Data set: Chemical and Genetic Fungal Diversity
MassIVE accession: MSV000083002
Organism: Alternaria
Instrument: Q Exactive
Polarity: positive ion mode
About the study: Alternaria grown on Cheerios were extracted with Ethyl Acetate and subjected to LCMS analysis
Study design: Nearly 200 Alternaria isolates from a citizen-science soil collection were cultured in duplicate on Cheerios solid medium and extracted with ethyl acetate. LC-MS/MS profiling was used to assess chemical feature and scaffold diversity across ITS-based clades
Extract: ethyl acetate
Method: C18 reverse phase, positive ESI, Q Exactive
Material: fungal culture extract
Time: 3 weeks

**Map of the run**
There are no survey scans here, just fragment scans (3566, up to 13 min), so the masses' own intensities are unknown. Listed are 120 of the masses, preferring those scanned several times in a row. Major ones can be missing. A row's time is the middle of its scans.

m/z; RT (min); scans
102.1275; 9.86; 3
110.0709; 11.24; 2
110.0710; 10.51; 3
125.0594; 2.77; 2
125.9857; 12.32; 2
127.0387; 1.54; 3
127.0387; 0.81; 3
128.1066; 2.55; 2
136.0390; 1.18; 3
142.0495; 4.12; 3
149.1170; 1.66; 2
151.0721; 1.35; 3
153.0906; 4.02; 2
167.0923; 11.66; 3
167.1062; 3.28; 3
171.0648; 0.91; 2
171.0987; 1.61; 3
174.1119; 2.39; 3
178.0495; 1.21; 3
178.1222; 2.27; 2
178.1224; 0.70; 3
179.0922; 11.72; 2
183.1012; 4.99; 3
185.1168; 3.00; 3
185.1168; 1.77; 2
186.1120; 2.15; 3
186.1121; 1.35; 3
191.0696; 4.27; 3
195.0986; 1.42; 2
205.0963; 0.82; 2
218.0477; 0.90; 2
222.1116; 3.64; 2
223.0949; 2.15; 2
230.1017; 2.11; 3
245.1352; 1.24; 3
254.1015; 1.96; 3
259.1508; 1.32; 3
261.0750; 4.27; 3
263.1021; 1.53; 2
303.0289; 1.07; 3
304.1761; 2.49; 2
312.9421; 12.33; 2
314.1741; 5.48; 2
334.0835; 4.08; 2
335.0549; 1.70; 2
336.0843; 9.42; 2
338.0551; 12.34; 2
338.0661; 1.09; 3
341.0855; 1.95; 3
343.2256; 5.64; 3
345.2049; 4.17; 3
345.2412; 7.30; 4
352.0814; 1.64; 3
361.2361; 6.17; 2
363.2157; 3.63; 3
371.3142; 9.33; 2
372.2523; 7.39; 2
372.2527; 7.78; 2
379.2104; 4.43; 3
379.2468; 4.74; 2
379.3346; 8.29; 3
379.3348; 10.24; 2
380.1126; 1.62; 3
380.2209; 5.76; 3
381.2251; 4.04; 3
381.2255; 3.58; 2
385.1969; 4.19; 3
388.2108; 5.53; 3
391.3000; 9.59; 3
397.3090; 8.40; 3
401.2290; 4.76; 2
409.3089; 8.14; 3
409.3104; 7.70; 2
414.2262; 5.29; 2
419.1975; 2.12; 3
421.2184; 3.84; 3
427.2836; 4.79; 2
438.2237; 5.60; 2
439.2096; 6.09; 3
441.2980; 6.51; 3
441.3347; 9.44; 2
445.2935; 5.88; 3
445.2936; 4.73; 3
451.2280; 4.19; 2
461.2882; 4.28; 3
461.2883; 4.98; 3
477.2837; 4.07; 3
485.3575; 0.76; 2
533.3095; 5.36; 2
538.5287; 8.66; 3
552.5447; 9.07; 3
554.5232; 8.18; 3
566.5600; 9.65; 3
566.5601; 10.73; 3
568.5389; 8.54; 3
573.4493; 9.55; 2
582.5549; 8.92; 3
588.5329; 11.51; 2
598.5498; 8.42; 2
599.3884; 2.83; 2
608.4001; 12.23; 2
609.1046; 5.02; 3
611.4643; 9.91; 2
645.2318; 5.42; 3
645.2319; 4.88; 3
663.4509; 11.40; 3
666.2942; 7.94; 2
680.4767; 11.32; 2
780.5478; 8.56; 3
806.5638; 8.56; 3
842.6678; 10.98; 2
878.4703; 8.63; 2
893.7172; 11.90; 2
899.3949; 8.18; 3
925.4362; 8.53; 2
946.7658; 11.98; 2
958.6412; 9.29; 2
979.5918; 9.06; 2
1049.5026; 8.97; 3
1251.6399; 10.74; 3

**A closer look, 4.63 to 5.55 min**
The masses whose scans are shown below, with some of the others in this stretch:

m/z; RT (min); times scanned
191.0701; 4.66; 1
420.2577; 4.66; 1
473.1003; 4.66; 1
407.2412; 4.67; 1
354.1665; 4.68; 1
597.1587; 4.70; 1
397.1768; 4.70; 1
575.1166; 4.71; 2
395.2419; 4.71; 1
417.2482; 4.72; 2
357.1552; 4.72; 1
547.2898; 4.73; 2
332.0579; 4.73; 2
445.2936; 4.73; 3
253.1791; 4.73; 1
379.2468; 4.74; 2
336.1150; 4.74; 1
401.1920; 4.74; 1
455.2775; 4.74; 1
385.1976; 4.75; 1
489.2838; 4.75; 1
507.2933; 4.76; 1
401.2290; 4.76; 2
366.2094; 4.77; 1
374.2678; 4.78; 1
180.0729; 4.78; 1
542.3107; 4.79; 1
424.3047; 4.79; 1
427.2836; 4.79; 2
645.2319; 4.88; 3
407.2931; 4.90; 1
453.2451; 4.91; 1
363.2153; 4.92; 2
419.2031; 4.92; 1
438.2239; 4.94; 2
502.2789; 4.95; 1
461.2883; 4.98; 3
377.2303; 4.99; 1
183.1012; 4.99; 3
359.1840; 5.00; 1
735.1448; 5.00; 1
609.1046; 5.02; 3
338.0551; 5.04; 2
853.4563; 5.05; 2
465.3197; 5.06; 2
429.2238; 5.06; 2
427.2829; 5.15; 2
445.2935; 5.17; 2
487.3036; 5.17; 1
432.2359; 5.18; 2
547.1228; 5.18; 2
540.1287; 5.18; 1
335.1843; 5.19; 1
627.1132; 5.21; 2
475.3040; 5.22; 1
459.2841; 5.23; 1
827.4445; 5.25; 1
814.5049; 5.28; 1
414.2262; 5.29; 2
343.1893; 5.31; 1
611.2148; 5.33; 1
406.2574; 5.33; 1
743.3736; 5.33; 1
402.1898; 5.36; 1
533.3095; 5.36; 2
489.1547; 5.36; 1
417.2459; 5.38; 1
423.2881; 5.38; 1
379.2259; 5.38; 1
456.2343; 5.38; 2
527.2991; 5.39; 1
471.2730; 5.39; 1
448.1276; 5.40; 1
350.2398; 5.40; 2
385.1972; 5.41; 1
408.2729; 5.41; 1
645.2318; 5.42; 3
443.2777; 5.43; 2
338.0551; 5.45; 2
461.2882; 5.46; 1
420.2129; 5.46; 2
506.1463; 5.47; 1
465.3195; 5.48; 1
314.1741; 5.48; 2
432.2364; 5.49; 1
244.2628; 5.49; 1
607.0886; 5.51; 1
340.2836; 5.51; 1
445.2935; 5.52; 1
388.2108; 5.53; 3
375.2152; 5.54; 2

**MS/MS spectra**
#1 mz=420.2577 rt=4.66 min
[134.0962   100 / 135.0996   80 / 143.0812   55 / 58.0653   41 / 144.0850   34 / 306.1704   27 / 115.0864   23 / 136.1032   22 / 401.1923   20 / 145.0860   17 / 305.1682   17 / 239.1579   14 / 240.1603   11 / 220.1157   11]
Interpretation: Small ions: 145.0860 C7H13O3+, 143.0812 C6H11N2O2+, 134.0962 C9H12N+, 115.0864 C5H11N2O+, 58.0653 C3H8N+. No formula scored well. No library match.

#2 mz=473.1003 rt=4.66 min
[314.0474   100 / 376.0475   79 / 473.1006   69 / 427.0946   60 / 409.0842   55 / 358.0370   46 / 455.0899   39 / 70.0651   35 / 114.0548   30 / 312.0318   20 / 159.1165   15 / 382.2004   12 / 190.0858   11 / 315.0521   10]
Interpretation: C22H21N2O8S+; most likely C22H20N2O8S as [M+H]+. No structure assigned.
Annotated peaks:
70.0651: C4H8N+
114.0548: C5H8NO2+
159.1165: C12H15+
190.0858: C11H12NO2+
312.0318: C16H10NO4S+
314.0474: C16H12NO4S+
358.0370: C17H12NO6S+
376.0475: C17H14NO7S+ (loss of C5H7NO)
409.0842: C21H17N2O5S+ (loss of CH2O2 + H2O)
427.0946: C21H19N2O6S+ (loss of CH2O2)
455.0899: C22H19N2O7S+ (loss of H2O)
473.1006: C22H21N2O8S+ (precursor)

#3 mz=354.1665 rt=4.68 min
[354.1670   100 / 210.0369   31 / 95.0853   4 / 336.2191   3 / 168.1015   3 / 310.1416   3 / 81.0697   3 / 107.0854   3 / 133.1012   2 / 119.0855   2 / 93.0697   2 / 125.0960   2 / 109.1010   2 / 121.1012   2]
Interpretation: Best ion formula, uncertain: C19H25NNaO4+. Another ion of the same compound would help confirm this.

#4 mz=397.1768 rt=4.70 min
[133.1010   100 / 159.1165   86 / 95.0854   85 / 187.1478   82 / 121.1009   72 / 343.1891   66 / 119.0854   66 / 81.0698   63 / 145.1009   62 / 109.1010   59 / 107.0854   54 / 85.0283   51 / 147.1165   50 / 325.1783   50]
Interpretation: Small ions: 159.1165 C12H15+, 147.1165 C11H15+, 145.1009 C11H13+, 133.1010 C10H13+, 119.0854 C9H11+, 109.1010 C8H13+, 107.0854 C8H11+, 95.0854 C7H11+, 85.0283 C4H5O2+, 81.0698 C6H9+. No formula scored well. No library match.

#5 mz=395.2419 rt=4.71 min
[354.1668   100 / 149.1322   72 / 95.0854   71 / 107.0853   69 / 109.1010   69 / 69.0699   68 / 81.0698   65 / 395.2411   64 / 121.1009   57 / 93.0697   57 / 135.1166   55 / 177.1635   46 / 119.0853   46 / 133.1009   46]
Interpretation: C22H35O6+; most likely C22H34O6 as [M+H]+. No structure assigned.
Annotated peaks:
69.0699: C5H9+
81.0698: C6H9+
93.0697: C7H9+
95.0854: C7H11+
107.0853: C8H11+
109.1010: C8H13+
119.0853: C9H11+
133.1009: C10H13+
135.1166: C10H15+
149.1322: C11H17+
177.1635: C13H21+
395.2411: C22H35O6+ (precursor)

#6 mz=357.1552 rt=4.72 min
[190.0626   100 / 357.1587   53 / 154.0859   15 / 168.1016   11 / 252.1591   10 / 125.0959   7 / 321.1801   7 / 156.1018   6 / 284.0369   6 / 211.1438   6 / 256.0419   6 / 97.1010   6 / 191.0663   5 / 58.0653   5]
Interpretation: Small ions: 156.1018 C8H14NO2+, 154.0859 C8H12NO2+, 125.0959 C8H13O+, 97.1010 C7H13+, 58.0653 C3H8N+. No formula scored well. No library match.

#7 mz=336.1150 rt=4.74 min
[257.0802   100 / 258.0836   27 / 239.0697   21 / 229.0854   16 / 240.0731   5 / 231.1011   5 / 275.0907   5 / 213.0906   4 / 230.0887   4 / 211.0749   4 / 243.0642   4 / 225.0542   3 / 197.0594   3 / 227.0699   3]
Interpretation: Best ion formula, uncertain: C17H19O7+. The selected precursor is its M+1 isotope peak.

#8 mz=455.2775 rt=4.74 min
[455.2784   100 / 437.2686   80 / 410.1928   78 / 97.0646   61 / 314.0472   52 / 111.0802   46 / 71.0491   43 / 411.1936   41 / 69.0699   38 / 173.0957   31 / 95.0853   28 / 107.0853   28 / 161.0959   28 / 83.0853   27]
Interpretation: Small ions: 111.0802 C7H11O+, 107.0853 C8H11+, 97.0646 C6H9O+, 95.0853 C7H11+, 83.0853 C6H11+, 71.0491 C4H7O+, 69.0699 C5H9+. No formula scored well. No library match.

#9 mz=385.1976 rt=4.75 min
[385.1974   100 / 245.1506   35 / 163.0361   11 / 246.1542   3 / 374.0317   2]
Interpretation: C21H30NaO5+; most likely C21H30O5 as [M+Na]+. No structure assigned.
Candidates for C21H30O5 [M+Na]+, with the chance of each:
0.06 Talarolutin A, CC1CC(=O)C2=C(O1)OC1(C)CCC3C(C)(C)C(O)CC(=O)C3(C)C1C2
0.04 CC1CC(=O)C2=C(O1)OC1(C)CCC3(O)C(C)(C)CCC(=O)C3(C)C1C2
0.90 not listed
Annotated peaks:
163.0361: C7H8NaO3+
245.1506: C14H22NaO2+
385.1974: C21H30NaO5+ (precursor)

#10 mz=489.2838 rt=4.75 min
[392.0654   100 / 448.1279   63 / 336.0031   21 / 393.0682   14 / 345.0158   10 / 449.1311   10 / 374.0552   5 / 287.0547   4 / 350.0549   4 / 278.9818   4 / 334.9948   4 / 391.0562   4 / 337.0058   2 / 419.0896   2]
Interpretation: Best ion formula, uncertain: C28H41O7+. This scan alone may not settle the call. Much of the strong signal is not assigned to this ion.

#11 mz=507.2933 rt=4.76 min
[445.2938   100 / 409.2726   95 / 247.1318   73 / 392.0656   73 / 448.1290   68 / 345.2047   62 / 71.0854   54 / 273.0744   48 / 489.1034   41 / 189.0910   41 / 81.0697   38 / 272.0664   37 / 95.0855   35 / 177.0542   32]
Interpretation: Ion formula C28H43O8+; adduct and structure open. This scan alone may not settle the call.
Annotated peaks:
71.0854: C5H11+
81.0697: C6H9+
95.0855: C7H11+
177.0542: C10H9O3+
189.0910: C12H13O2+
247.1318: C15H19O3+
272.0664: C15H12O5+•
273.0744: C15H13O5+
345.2047: C21H29O4+
409.2726: C27H37O3+
445.2938: C27H41O5+ (loss of CH2O3)

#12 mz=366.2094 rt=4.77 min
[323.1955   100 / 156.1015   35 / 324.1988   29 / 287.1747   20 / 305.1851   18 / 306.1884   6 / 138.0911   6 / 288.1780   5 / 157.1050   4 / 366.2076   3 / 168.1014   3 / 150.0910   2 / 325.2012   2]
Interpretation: Small ions: 156.1015 C8H14NO2+, 138.0911 C8H12NO+. No formula scored well. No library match.

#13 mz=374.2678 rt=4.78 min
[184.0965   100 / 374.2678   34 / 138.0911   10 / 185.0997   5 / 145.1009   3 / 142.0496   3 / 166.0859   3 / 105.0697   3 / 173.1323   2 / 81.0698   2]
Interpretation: Ranked ion formulas (unconfirmed): C23H36NO3+ 0.81. The first would be C23H35NO3 as [M+H]+. Assuming C23H36NO3+: assigned ions: 184.0965 C9H14NO3+, 138.0911 C8H12NO+. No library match.

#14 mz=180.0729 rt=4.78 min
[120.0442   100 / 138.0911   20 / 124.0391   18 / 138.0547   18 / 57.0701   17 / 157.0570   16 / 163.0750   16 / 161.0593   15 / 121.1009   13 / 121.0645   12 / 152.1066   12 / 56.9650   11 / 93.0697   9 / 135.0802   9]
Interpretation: Best ion formula, uncertain: C10H11O3+. The selected precursor is its M+1 isotope peak.

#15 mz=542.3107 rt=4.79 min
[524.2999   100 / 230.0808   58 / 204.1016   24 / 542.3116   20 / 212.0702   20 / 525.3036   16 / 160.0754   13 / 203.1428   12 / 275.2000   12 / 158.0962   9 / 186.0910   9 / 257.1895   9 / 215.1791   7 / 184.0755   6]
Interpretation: Likely Milbemycin oxime, CC1=CCC2CC(CC3(CCC(C)C(C)O3)O2)OC(=O)C2C=C(C)C(=NO)C3OCC(=CC=CC(C)C1)C23O or a close isomer (C31H43NO7, [M+H]+).
Candidates for C31H43NO7 [M+H]+, with the chance of each:
0.48 Milbemycin oxime, CC1=CCC2CC(CC3(CCC(C)C(C)O3)O2)OC(=O)C2C=C(C)C(=NO)C3OCC(=CC=CC(C)C1)C23O
0.04 C=CCCC1C(=O)C(C)(C)C(O)CC(=O)OC(c2ccc3oc(CO)nc3c2)CC=C(C)CCCC(C)C1O
0.03 CCC1OC2(CCC1C)CC1CC(CC=CCC(C)C=CC=C3COC4C(=NO)C(C)=CC(C(=O)O1)C34O)O2
0.45 not listed
Annotated peaks:
158.0962: C11H12N+
160.0754: C10H10NO+
184.0755: C12H10NO+
186.0910: C12H12NO+
203.1428: C14H19O+
204.1016: C12H14NO2+
212.0702: C13H10NO2+
215.1791: C16H23+
230.0808: C13H12NO3+
257.1895: C18H25O+
275.2000: C18H27O2+
524.2999: C31H42NO6+ (loss of H2O)
542.3116: C31H44NO7+ (precursor)

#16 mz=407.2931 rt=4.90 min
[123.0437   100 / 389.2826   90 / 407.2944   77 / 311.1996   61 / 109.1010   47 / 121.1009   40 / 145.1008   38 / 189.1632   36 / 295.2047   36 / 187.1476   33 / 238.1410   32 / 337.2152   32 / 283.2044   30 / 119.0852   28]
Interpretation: Best ion formula, uncertain: C28H39O2+.
Annotated peaks:
109.1010: C8H13+
119.0852: C9H11+
123.0437: C7H7O2+
145.1008: C11H13+
187.1476: C14H19+
189.1632: C14H21+
283.2044: C20H27O+
295.2047: C21H27O+
311.1996: C21H27O2+ (loss of C7H12)
337.2152: C23H29O2+ (loss of C5H10)
389.2826: C28H37O+ (loss of H2O)
407.2944: C28H39O2+ (precursor)

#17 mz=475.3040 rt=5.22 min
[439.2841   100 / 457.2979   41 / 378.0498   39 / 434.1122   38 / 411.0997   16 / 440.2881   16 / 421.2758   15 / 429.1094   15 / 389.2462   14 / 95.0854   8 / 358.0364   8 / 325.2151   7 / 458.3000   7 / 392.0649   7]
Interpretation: Ion formula C28H43O6+; adduct and structure open. This scan alone may not settle the call.

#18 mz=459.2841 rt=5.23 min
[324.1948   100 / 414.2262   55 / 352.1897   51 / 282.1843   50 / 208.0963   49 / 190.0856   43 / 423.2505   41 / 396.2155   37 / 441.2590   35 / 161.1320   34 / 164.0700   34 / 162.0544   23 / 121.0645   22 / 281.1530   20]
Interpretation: Best ion formula, uncertain: C26H39N2O5+.
Annotated peaks:
121.0645: C8H9O+
161.1320: C12H17+
162.0544: C9H8NO2+
164.0700: C9H10NO2+
190.0856: C11H12NO2+
208.0963: C11H14NO3+
281.1530: C19H21O2+
282.1843: C19H24NO+
324.1948: C21H26NO2+
396.2155: C24H30NO4+
414.2262: C24H32NO5+ (loss of C2H7N)

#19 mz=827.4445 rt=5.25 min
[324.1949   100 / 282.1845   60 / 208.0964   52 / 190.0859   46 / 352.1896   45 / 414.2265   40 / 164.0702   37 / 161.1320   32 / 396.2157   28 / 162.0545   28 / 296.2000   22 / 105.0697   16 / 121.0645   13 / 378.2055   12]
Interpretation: Best ion formula, uncertain: C48H63N2O10+.
Annotated peaks:
105.0697: C8H9+
121.0645: C8H9O+
161.1320: C12H17+
162.0545: C9H8NO2+
164.0702: C9H10NO2+
190.0859: C11H12NO2+
208.0964: C11H14NO3+
282.1845: C19H24NO+
296.2000: C20H26NO+
324.1949: C21H26NO2+
352.1896: C22H26NO3+
378.2055: C24H28NO3+
396.2157: C24H30NO4+
414.2265: C24H32NO5+

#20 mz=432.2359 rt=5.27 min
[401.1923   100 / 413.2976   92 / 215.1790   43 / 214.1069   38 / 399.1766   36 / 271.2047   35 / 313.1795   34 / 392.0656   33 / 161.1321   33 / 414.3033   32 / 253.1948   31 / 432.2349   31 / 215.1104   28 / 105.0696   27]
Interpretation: Best ion formula, uncertain: C24H34NO6+. This scan alone may not settle the call.
Annotated peaks:
105.0696: C8H9+
161.1321: C12H17+
214.1069: C10H16NO4+
215.1790: C16H23+
253.1948: C19H25+
271.2047: C19H27O+
313.1795: C20H25O3+
432.2349: C24H34NO6+ (precursor)

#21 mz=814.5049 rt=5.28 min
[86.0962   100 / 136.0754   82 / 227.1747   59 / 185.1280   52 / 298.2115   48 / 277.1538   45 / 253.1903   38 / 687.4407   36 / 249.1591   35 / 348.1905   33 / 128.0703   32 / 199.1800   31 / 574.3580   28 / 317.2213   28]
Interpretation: Small ions: 136.0754 C8H10NO+, 128.0703 C6H10NO2+, 86.0962 C5H12N+. No formula scored well. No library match.

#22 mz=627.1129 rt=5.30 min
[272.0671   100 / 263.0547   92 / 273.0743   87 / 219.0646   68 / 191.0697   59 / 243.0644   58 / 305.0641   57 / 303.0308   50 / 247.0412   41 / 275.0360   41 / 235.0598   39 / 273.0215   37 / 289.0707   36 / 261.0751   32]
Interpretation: No formula scored well. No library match.

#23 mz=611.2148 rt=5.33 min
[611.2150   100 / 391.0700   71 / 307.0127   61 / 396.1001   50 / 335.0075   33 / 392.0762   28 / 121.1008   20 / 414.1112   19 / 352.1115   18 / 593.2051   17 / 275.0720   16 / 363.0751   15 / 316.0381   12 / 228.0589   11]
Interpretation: Neutral losses: H2O to 593.2051. Ranked ion formulas (unconfirmed): C30H35N4O8S+ 0.21. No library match.

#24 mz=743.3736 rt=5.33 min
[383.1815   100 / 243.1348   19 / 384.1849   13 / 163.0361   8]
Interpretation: Best ion formula, uncertain: C42H56NaO10+. Likely class: Naphthopyrans.
Annotated peaks:
163.0361: C7H8NaO3+
243.1348: C14H20NaO2+
383.1815: C21H28NaO5+

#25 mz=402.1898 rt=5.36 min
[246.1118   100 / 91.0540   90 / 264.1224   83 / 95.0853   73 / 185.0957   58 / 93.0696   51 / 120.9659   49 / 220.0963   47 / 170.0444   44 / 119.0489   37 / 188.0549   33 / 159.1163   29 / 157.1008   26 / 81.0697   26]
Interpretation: Best ion formula, uncertain: C22H28NO6+.
Candidates for C22H27NO6 [M+H]+, with the chance of each:
0.20 Tirandalydigin, CC(C=CC(O)=C1C(=O)CNC1=O)=CC(C)C1OC2(C)OC(C=CC23CO3)C1C
0.80 not listed
Annotated peaks:
81.0697: C6H9+
91.0540: C7H7+
93.0696: C7H9+
95.0853: C7H11+
119.0489: C8H7O+
157.1008: C12H13+
159.1163: C12H15+
170.0444: C7H8NO4+
185.0957: C13H13O+
188.0549: C7H10NO5+
220.0963: C12H14NO3+
246.1118: C14H16NO3+
264.1224: C14H18NO4+

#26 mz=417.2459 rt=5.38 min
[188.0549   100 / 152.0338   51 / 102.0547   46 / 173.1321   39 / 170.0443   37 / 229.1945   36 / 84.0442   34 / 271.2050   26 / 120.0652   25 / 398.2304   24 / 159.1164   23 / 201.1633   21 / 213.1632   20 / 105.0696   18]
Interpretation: Best ion formula, uncertain: C24H34NO5+. The selected precursor is its M+1 isotope peak.

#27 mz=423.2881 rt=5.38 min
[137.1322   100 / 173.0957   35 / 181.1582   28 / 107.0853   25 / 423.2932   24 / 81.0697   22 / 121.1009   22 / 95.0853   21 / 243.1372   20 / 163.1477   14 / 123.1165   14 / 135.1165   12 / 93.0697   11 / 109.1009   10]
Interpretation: Best ion formula, uncertain: C28H39O3+.
Annotated peaks:
81.0697: C6H9+
93.0697: C7H9+
95.0853: C7H11+
107.0853: C8H11+
109.1009: C8H13+
123.1165: C9H15+
135.1165: C10H15+
137.1322: C10H17+
163.1477: C12H19+
173.0957: C12H13O+
181.1582: C12H21O+
243.1372: C16H19O2+
423.2932: C28H39O3+ (precursor)

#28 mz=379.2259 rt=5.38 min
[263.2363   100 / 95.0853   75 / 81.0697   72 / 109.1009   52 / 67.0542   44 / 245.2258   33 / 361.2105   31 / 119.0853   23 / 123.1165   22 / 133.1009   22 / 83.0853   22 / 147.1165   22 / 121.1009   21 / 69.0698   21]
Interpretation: Best ion formula, uncertain: C25H31O3+. This scan alone may not settle the call.
Candidates for C25H32O4 [M+H-H2O]+, with the chance of each:
0.19 Melengestrol acetate, C=C1CC2C3C=C(C)C4=CC(=O)CCC4(C)C3CCC2(C)C1(OC(C)=O)C(C)=O
0.81 not listed
Annotated peaks:
67.0542: C5H7+
69.0698: C5H9+
81.0697: C6H9+
83.0853: C6H11+
95.0853: C7H11+
109.1009: C8H13+
119.0853: C9H11+
123.1165: C9H15+
133.1009: C10H13+
147.1165: C11H15+

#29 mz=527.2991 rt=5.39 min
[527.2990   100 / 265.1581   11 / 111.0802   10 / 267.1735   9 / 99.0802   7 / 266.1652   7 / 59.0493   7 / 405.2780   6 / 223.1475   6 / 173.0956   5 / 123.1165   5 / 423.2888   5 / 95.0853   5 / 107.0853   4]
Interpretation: Ranked ion formulas (unconfirmed): C31H43O7+ 0.86. Assuming C31H43O7+: fragments: 423.2888 C28H39O3+, 405.2780 C28H37O2+, 267.1735 C19H23O+, 265.1581 C19H21O+, 223.1475 C17H19+, 173.0956 C12H13O+, 123.1165 C9H15+, 111.0802 C7H11O+, 107.0853 C8H11+, 99.0802 C6H11O+, 95.0853 C7H11+, 59.0493 C3H7O+. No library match.

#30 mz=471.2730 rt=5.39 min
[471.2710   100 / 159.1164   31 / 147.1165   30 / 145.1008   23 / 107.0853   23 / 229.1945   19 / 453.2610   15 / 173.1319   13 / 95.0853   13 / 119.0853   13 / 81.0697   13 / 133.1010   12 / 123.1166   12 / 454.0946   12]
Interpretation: Small ions: 173.1319 C13H17+, 159.1164 C12H15+, 147.1165 C11H15+, 145.1008 C11H13+, 133.1010 C10H13+, 123.1166 C9H15+, 119.0853 C9H11+, 107.0853 C8H11+, 95.0853 C7H11+, 81.0697 C6H9+. No formula scored well. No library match.

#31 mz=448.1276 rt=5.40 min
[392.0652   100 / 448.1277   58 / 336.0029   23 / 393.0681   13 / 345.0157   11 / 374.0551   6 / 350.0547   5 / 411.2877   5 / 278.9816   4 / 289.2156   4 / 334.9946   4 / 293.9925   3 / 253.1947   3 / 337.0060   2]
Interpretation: Reads as metal adduct ion.

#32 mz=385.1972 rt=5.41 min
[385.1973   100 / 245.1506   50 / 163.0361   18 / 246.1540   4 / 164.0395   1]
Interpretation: C21H30NaO5+; most likely C21H30O5 as [M+Na]+. No structure assigned.
Candidates for C21H30O5 [M+Na]+, with the chance of each:
0.06 Talarolutin A, CC1CC(=O)C2=C(O1)OC1(C)CCC3C(C)(C)C(O)CC(=O)C3(C)C1C2
0.04 CC1CC(=O)C2=C(O1)OC1(C)CCC3(O)C(C)(C)CCC(=O)C3(C)C1C2
0.90 not listed
Annotated peaks:
163.0361: C7H8NaO3+
245.1506: C14H22NaO2+
385.1973: C21H30NaO5+ (precursor)

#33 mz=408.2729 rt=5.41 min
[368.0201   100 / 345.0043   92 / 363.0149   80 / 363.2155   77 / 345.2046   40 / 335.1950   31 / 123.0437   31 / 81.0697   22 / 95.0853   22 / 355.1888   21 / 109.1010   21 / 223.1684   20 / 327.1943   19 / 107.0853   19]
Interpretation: C23H38NO5+; most likely C23H34O5 as [M+NH4]+. No structure assigned. This scan alone may not settle the call.
Annotated peaks:
81.0697: C6H9+
95.0853: C7H11+
107.0853: C8H11+
109.1010: C8H13+
123.0437: C7H7O2+
223.1684: C14H23O2+
327.1943: C21H27O3+
345.2046: C21H29O4+
363.2155: C21H31O5+ (loss of C2H7N)

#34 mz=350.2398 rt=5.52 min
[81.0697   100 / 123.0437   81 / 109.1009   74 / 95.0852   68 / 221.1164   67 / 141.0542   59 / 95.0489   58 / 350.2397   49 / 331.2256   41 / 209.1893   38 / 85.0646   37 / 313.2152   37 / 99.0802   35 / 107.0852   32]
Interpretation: Best ion formula, uncertain: C21H33O4+. The selected precursor is its M+1 isotope peak.

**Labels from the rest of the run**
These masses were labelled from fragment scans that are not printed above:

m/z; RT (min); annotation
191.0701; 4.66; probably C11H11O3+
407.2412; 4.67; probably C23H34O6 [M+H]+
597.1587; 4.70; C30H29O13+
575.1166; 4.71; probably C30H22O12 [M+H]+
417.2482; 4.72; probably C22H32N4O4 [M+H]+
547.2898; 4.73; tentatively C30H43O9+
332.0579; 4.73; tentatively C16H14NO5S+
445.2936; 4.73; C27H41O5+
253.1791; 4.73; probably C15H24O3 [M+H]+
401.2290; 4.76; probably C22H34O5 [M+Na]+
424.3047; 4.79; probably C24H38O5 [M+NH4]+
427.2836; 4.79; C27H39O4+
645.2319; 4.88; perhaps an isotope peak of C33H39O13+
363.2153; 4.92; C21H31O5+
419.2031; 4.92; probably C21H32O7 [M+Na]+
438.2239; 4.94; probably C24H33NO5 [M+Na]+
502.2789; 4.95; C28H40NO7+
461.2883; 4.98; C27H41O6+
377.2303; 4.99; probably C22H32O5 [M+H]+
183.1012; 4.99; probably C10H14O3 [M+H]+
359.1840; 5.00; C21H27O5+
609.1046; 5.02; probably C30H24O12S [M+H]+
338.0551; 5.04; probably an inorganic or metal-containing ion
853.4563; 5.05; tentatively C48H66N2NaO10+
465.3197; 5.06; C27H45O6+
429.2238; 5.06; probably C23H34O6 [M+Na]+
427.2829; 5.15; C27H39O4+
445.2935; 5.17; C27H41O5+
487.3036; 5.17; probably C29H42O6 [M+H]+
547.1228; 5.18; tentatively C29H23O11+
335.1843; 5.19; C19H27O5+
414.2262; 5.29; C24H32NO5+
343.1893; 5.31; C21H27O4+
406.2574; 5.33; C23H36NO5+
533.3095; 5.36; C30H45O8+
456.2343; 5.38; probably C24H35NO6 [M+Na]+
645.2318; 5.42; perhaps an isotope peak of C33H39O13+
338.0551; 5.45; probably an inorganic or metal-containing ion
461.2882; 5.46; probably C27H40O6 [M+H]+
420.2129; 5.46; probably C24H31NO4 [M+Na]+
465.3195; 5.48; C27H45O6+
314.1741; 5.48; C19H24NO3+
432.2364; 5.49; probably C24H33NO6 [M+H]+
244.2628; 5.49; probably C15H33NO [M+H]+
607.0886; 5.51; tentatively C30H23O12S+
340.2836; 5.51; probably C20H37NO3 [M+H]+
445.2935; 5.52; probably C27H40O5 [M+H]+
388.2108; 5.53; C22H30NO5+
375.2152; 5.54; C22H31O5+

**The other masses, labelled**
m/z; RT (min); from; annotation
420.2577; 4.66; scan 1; not assigned
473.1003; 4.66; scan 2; probably C22H20N2O8S [M+H]+
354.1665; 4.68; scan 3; tentatively C19H25NNaO4+
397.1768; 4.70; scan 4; not assigned
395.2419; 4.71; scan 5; probably C22H34O6 [M+H]+
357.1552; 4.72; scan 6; not assigned
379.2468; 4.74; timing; probably [M+H]+ of the molecule that gives 401.2290 (C22H34O5)
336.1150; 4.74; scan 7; perhaps an isotope peak of C17H19O7+
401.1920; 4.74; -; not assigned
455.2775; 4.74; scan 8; not assigned
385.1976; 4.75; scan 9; probably C21H30O5 [M+Na]+
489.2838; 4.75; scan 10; tentatively C28H41O7+ (the spectrum may be mixed)
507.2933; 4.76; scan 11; probably C28H43O8+
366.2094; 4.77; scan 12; not assigned
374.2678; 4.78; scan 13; not assigned
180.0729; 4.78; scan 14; perhaps an isotope peak of C10H11O3+
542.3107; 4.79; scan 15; likely Milbemycin oxime or an isomer, C31H43NO7 [M+H]+
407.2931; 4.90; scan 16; tentatively C28H39O2+
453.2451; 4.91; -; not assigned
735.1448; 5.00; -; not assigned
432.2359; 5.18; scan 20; tentatively C24H34NO6+
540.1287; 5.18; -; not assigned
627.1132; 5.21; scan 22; not assigned
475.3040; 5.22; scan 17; probably C28H43O6+
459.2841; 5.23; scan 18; tentatively C26H39N2O5+
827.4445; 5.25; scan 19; tentatively C48H63N2O10+
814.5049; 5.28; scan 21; not assigned
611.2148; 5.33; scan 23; not assigned
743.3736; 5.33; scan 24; tentatively C42H56NaO10+
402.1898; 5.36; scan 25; tentatively C22H28NO6+
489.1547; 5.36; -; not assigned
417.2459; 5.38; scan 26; perhaps an isotope peak of C24H34NO5+
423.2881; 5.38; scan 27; tentatively C28H39O3+
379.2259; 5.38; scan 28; tentatively C25H31O3+
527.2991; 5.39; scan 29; not assigned
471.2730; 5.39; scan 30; not assigned
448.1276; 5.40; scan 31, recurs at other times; probably a metal adduct ion (perhaps background, or a peak's tail)
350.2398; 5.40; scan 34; perhaps an isotope peak of C21H33O4+
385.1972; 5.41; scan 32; probably C21H30O5 [M+Na]+
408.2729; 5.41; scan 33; probably C23H34O5 [M+NH4]+
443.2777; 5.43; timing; probably [M+H-H2O]+ of the molecule that gives 461.2882 (C27H40O6)
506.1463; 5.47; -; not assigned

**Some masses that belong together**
- At 4.76 min, 2 masses probably come from one molecule, C22H34O5: 401.2290 [M+Na]+ and 379.2468 [M+H]+.
- At 5.46 min, 2 masses probably come from one molecule, C27H40O6: 461.2882 [M+H]+ and 443.2777 [M+H-H2O]+.